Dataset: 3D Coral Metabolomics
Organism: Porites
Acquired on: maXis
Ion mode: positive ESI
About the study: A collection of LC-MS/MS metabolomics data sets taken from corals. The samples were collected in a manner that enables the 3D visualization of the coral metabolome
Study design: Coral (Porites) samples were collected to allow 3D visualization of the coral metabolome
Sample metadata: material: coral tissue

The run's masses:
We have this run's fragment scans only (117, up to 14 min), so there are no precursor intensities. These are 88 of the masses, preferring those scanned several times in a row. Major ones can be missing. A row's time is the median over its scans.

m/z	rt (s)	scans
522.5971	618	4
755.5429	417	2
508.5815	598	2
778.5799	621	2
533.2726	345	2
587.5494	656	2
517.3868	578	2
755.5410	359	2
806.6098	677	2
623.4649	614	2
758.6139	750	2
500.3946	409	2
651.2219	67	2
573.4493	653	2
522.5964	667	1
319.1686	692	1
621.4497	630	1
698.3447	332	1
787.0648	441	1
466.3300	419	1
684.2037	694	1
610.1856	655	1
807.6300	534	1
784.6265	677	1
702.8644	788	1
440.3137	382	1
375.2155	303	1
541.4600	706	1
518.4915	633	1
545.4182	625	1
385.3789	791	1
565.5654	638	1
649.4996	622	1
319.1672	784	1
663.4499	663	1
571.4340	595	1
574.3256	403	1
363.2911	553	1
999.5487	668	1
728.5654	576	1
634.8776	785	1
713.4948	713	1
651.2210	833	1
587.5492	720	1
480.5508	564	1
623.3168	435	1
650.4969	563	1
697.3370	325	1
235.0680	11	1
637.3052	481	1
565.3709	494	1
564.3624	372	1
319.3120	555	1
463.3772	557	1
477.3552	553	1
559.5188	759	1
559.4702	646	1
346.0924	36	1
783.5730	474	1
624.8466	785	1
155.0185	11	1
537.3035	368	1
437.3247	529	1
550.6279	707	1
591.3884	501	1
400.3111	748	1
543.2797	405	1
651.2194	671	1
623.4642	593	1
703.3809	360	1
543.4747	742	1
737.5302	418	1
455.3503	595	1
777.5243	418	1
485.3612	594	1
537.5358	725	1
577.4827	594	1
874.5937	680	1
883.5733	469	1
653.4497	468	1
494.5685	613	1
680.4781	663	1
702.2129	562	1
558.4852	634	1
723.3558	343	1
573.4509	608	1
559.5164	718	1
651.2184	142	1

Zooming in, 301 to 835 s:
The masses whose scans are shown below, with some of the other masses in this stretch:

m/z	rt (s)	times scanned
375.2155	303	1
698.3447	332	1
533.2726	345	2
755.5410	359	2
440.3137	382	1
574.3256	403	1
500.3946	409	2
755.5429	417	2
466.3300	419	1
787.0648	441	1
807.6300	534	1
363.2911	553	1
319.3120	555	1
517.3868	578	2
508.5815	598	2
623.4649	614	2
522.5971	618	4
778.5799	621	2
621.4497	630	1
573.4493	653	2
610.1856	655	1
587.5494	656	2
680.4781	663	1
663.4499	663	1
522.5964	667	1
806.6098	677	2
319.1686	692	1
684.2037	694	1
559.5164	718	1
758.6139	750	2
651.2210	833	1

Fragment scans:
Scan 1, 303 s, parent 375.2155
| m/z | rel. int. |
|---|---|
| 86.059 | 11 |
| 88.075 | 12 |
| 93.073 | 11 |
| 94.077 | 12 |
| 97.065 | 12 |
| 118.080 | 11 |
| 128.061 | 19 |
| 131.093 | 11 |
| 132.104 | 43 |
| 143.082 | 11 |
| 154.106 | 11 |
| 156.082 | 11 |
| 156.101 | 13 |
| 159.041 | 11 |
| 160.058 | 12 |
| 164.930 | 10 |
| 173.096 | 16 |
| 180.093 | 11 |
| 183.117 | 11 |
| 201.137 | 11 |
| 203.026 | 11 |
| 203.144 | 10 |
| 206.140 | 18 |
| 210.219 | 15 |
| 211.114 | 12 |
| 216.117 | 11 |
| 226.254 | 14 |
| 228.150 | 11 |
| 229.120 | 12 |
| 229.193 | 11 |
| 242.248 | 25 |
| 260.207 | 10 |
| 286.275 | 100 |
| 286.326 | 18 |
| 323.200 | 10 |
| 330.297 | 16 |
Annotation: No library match. No confident formula. Low-mass fragments fit 156.082 C11H10N+, 88.075 C4H10NO+, 86.059 C4H8NO+.

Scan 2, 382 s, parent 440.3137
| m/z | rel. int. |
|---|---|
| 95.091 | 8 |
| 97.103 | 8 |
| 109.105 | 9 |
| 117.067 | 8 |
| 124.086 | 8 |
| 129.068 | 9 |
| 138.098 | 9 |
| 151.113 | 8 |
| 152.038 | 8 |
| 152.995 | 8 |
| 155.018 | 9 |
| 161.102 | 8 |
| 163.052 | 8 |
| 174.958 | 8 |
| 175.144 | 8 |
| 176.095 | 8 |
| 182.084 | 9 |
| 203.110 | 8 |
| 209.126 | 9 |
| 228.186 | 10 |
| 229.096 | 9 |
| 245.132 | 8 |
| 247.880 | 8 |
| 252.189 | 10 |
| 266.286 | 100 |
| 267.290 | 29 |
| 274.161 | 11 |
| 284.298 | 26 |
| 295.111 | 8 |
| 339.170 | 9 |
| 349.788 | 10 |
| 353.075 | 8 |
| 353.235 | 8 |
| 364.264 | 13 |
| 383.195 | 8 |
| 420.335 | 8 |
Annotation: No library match. No confident formula. Low-mass fragments fit 151.113 C10H15O+.

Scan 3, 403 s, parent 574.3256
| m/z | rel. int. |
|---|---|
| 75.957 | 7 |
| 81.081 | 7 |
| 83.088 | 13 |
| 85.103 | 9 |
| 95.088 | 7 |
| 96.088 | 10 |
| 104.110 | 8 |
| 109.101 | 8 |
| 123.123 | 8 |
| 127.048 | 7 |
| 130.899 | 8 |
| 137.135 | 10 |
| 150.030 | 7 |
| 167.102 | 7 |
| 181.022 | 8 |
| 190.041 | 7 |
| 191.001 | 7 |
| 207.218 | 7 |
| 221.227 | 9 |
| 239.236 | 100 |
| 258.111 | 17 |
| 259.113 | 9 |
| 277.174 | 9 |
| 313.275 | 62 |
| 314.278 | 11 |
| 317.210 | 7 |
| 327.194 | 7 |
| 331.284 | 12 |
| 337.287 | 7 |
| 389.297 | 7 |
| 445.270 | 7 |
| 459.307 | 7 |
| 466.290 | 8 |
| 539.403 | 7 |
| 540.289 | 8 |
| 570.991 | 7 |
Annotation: Likely the lipid SQMG 16:0 (C25H48O11S, [M+NH4]+). Estimated probability 0.72.

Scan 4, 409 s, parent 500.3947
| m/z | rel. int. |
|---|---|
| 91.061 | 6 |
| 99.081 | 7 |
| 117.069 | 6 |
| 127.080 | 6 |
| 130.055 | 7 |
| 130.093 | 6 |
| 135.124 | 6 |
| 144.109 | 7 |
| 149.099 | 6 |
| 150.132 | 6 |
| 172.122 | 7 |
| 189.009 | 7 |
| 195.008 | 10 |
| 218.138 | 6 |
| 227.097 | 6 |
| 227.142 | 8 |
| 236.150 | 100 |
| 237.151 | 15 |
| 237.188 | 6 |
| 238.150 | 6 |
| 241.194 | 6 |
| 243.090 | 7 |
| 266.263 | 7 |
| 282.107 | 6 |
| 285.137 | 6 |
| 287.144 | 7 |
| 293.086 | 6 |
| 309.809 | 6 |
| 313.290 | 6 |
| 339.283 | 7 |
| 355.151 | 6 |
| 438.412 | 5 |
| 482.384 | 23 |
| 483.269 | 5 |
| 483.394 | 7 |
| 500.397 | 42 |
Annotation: Peaks explained: 482.384 C28H52NO5+, 236.150 C10H22NO5+. Ion formula C28H54NO6+; adduct and structure open. Estimated probability 0.92.

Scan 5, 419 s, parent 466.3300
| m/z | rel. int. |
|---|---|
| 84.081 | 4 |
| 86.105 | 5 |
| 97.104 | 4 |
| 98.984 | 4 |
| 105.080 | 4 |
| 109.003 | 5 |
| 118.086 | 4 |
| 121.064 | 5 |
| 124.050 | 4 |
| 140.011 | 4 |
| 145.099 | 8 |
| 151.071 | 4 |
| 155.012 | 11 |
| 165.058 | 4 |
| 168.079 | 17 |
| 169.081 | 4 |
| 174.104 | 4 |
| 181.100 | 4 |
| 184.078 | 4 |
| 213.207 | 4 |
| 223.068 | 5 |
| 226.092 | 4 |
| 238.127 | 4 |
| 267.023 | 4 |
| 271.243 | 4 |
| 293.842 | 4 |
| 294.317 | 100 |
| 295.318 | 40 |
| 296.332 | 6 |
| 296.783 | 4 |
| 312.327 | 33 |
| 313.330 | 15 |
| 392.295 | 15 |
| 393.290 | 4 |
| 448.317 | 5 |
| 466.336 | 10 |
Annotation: Peaks explained: 312.327 C20H42NO+, 294.317 C20H40N+, 168.079 C5H15NO3P+. C23H49NO6P+; most likely C23H48NO6P as [M+H]+. No structure assigned. Estimated probability 0.92. Class: Glycerophospholipids.
Structure candidates for C23H48NO6P [M+H]+, most likely first:
CCCCCCCCC=CCCCCCCCCNCCOP(=O)(O)OCC(O)CO (in silico): 9%
something else: 91%

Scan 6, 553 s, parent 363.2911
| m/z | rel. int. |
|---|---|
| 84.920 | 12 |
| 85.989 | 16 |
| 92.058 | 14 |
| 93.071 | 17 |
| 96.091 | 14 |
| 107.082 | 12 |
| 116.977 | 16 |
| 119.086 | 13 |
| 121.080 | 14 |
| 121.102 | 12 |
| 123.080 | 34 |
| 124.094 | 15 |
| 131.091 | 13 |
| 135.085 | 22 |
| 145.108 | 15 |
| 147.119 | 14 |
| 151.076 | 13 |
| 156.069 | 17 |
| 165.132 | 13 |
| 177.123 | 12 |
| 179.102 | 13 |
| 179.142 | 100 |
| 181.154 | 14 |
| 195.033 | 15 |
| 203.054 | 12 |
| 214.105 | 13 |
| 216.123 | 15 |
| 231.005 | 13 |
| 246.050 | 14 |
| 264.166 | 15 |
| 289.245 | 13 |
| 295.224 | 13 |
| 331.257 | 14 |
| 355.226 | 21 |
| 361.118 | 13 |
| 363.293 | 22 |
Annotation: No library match. No confident formula. Low-mass fragments fit 145.108 C5H13N4O+, 121.102 C9H13+, 119.086 C9H11+, 93.071 C7H9+.

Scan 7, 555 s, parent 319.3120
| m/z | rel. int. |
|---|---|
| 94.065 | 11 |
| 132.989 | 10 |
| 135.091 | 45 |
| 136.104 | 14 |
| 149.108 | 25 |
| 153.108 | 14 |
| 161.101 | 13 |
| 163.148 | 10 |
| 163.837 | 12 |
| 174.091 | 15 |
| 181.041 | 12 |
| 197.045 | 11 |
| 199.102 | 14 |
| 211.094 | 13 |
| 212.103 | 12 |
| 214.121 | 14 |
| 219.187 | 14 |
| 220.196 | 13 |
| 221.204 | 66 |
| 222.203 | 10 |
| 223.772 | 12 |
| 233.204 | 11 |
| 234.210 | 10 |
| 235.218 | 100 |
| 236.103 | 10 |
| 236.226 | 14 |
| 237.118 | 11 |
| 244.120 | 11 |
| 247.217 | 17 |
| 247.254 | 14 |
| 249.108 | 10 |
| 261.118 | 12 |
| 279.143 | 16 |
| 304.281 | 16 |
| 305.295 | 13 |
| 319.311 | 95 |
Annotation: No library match. No confident formula. Low-mass fragments fit 163.148 C12H19+, 94.065 C6H8N+.

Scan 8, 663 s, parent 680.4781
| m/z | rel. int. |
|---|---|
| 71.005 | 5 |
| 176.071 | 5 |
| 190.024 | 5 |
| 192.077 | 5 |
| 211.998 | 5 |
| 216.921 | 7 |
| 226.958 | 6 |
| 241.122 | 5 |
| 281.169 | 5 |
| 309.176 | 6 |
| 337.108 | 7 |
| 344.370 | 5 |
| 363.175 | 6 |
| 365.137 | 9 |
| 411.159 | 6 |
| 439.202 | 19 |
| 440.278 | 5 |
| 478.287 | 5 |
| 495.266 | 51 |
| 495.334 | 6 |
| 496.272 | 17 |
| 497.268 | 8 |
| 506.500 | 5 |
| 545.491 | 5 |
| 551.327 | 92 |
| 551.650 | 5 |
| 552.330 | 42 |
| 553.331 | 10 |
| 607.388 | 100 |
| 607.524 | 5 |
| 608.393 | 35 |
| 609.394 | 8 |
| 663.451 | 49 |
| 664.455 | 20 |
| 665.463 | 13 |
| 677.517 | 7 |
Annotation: Fragment formulas: 663.451 C42H64O4P+, 607.388 C38H56O4P+, 551.327 C34H48O4P+, 495.266 C30H40O4P+. Likely Tris(2,4-di-tert-butylphenyl)phosphate, CC(C)(C)c1ccc(OP(=O)(Oc2ccc(C(C)(C)C)cc2C(C)(C)C)Oc2ccc(C(C)(C)C)cc2C(C)(C)C)c(C(C)(C)C)c1 (C42H63O4P, [M+NH4]+). Estimated probability 0.72. Class: Organic phosphoric acids and derivatives.
Structure candidates for C42H63O4P [M+NH4]+, most likely first:
Tris(2,4-di-tert-butylphenyl)phosphate, CC(C)(C)c1ccc(OP(=O)(Oc2ccc(C(C)(C)C)cc2C(C)(C)C)Oc2ccc(C(C)(C)C)cc2C(C)(C)C)c(C(C)(C)C)c1: 72%
something else: 28%

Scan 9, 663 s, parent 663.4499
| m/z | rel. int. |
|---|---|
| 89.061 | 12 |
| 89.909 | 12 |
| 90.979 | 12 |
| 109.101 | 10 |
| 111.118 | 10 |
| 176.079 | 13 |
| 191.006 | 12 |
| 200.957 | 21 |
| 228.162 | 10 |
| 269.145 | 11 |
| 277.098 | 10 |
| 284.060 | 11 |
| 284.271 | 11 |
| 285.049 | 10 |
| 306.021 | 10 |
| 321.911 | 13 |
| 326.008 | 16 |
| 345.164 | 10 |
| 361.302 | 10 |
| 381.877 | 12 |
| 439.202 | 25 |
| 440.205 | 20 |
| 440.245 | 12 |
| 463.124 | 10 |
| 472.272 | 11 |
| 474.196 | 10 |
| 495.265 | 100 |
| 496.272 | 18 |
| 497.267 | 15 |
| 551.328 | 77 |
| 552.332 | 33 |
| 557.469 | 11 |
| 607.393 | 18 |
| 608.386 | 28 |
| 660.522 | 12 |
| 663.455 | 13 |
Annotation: Appears at about the same time as scan 8, and together they fit one molecule, C42H63O4P, as [M+NH4]+ there and [M+H]+ here. The ion is then C42H64O4P+.
Structure candidates for C42H63O4P [M+H]+, most likely first:
Tris(2,4-di-tert-butylphenyl)phosphate, CC(C)(C)c1ccc(OP(=O)(Oc2ccc(C(C)(C)C)cc2C(C)(C)C)Oc2ccc(C(C)(C)C)cc2C(C)(C)C)c(C(C)(C)C)c1: 43%
something else: 57%

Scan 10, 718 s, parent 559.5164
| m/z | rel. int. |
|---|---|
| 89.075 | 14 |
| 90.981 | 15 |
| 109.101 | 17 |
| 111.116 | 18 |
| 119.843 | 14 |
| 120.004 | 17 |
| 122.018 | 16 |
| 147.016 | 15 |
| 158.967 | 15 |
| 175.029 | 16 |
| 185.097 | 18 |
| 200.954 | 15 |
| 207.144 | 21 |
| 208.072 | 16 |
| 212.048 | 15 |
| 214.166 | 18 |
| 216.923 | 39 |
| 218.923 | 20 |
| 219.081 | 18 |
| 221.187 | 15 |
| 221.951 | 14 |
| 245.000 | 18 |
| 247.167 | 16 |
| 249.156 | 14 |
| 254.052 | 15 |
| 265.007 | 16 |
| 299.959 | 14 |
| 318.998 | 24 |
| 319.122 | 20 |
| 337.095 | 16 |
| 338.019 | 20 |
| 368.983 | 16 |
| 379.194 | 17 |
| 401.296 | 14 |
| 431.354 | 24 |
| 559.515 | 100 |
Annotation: Ion formula probably C34H68N2NaO2+. Another ion of the same compound would help confirm this. Much of the strong signal is not assigned to this ion.

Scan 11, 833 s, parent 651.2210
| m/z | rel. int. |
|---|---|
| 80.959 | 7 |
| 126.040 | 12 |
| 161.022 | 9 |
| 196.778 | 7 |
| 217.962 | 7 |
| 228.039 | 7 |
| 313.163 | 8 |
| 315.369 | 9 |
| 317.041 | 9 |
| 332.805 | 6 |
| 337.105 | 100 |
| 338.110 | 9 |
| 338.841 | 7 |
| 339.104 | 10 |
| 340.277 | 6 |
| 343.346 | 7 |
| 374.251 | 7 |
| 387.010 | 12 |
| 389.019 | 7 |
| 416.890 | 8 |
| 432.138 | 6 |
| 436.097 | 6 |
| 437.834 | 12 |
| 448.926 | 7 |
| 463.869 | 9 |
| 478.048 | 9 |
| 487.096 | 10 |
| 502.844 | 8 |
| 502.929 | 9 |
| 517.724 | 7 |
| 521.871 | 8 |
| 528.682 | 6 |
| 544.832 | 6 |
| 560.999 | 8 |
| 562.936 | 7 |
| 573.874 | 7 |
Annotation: Ion formula probably C36H36NaO10+. Another ion of the same compound would help confirm this. Estimated probability 0.68.

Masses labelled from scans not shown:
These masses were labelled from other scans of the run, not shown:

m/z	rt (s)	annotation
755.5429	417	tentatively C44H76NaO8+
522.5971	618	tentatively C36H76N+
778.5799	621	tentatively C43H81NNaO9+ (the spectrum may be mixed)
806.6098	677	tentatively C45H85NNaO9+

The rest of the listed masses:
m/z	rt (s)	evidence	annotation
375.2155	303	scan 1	no label
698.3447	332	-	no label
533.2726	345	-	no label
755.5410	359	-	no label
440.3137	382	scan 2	no label
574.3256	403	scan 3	likely SQMG 16:0, C25H48O11S [M+NH4]+
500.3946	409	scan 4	C28H54NO6+
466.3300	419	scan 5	probably C23H48NO6P [M+H]+
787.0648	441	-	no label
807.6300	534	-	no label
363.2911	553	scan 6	no label
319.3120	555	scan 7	no label
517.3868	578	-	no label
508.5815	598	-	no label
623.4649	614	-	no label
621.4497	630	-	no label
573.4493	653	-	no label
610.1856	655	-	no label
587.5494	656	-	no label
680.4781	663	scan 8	likely Tris(2,4-di-tert-butylphenyl)phosphate, C42H63O4P [M+NH4]+, usually a lab contaminant
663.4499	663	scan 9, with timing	probably [M+H]+ of the molecule that gives 680.4781 (likely Tris(2,4-di-tert-butylphenyl)phosphate), usually a lab contaminant
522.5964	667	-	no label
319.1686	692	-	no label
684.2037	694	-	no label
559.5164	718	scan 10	tentatively C34H68N2NaO2+ (the spectrum may be mixed)
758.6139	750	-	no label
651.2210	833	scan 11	tentatively C36H36NaO10+

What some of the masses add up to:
- At 663 s, 2 masses probably come from one molecule, likely Tris(2,4-di-tert-butylphenyl)phosphate (C42H63O4P), usually a lab contaminant: 680.4781 [M+NH4]+ and 663.4499 [M+H]+.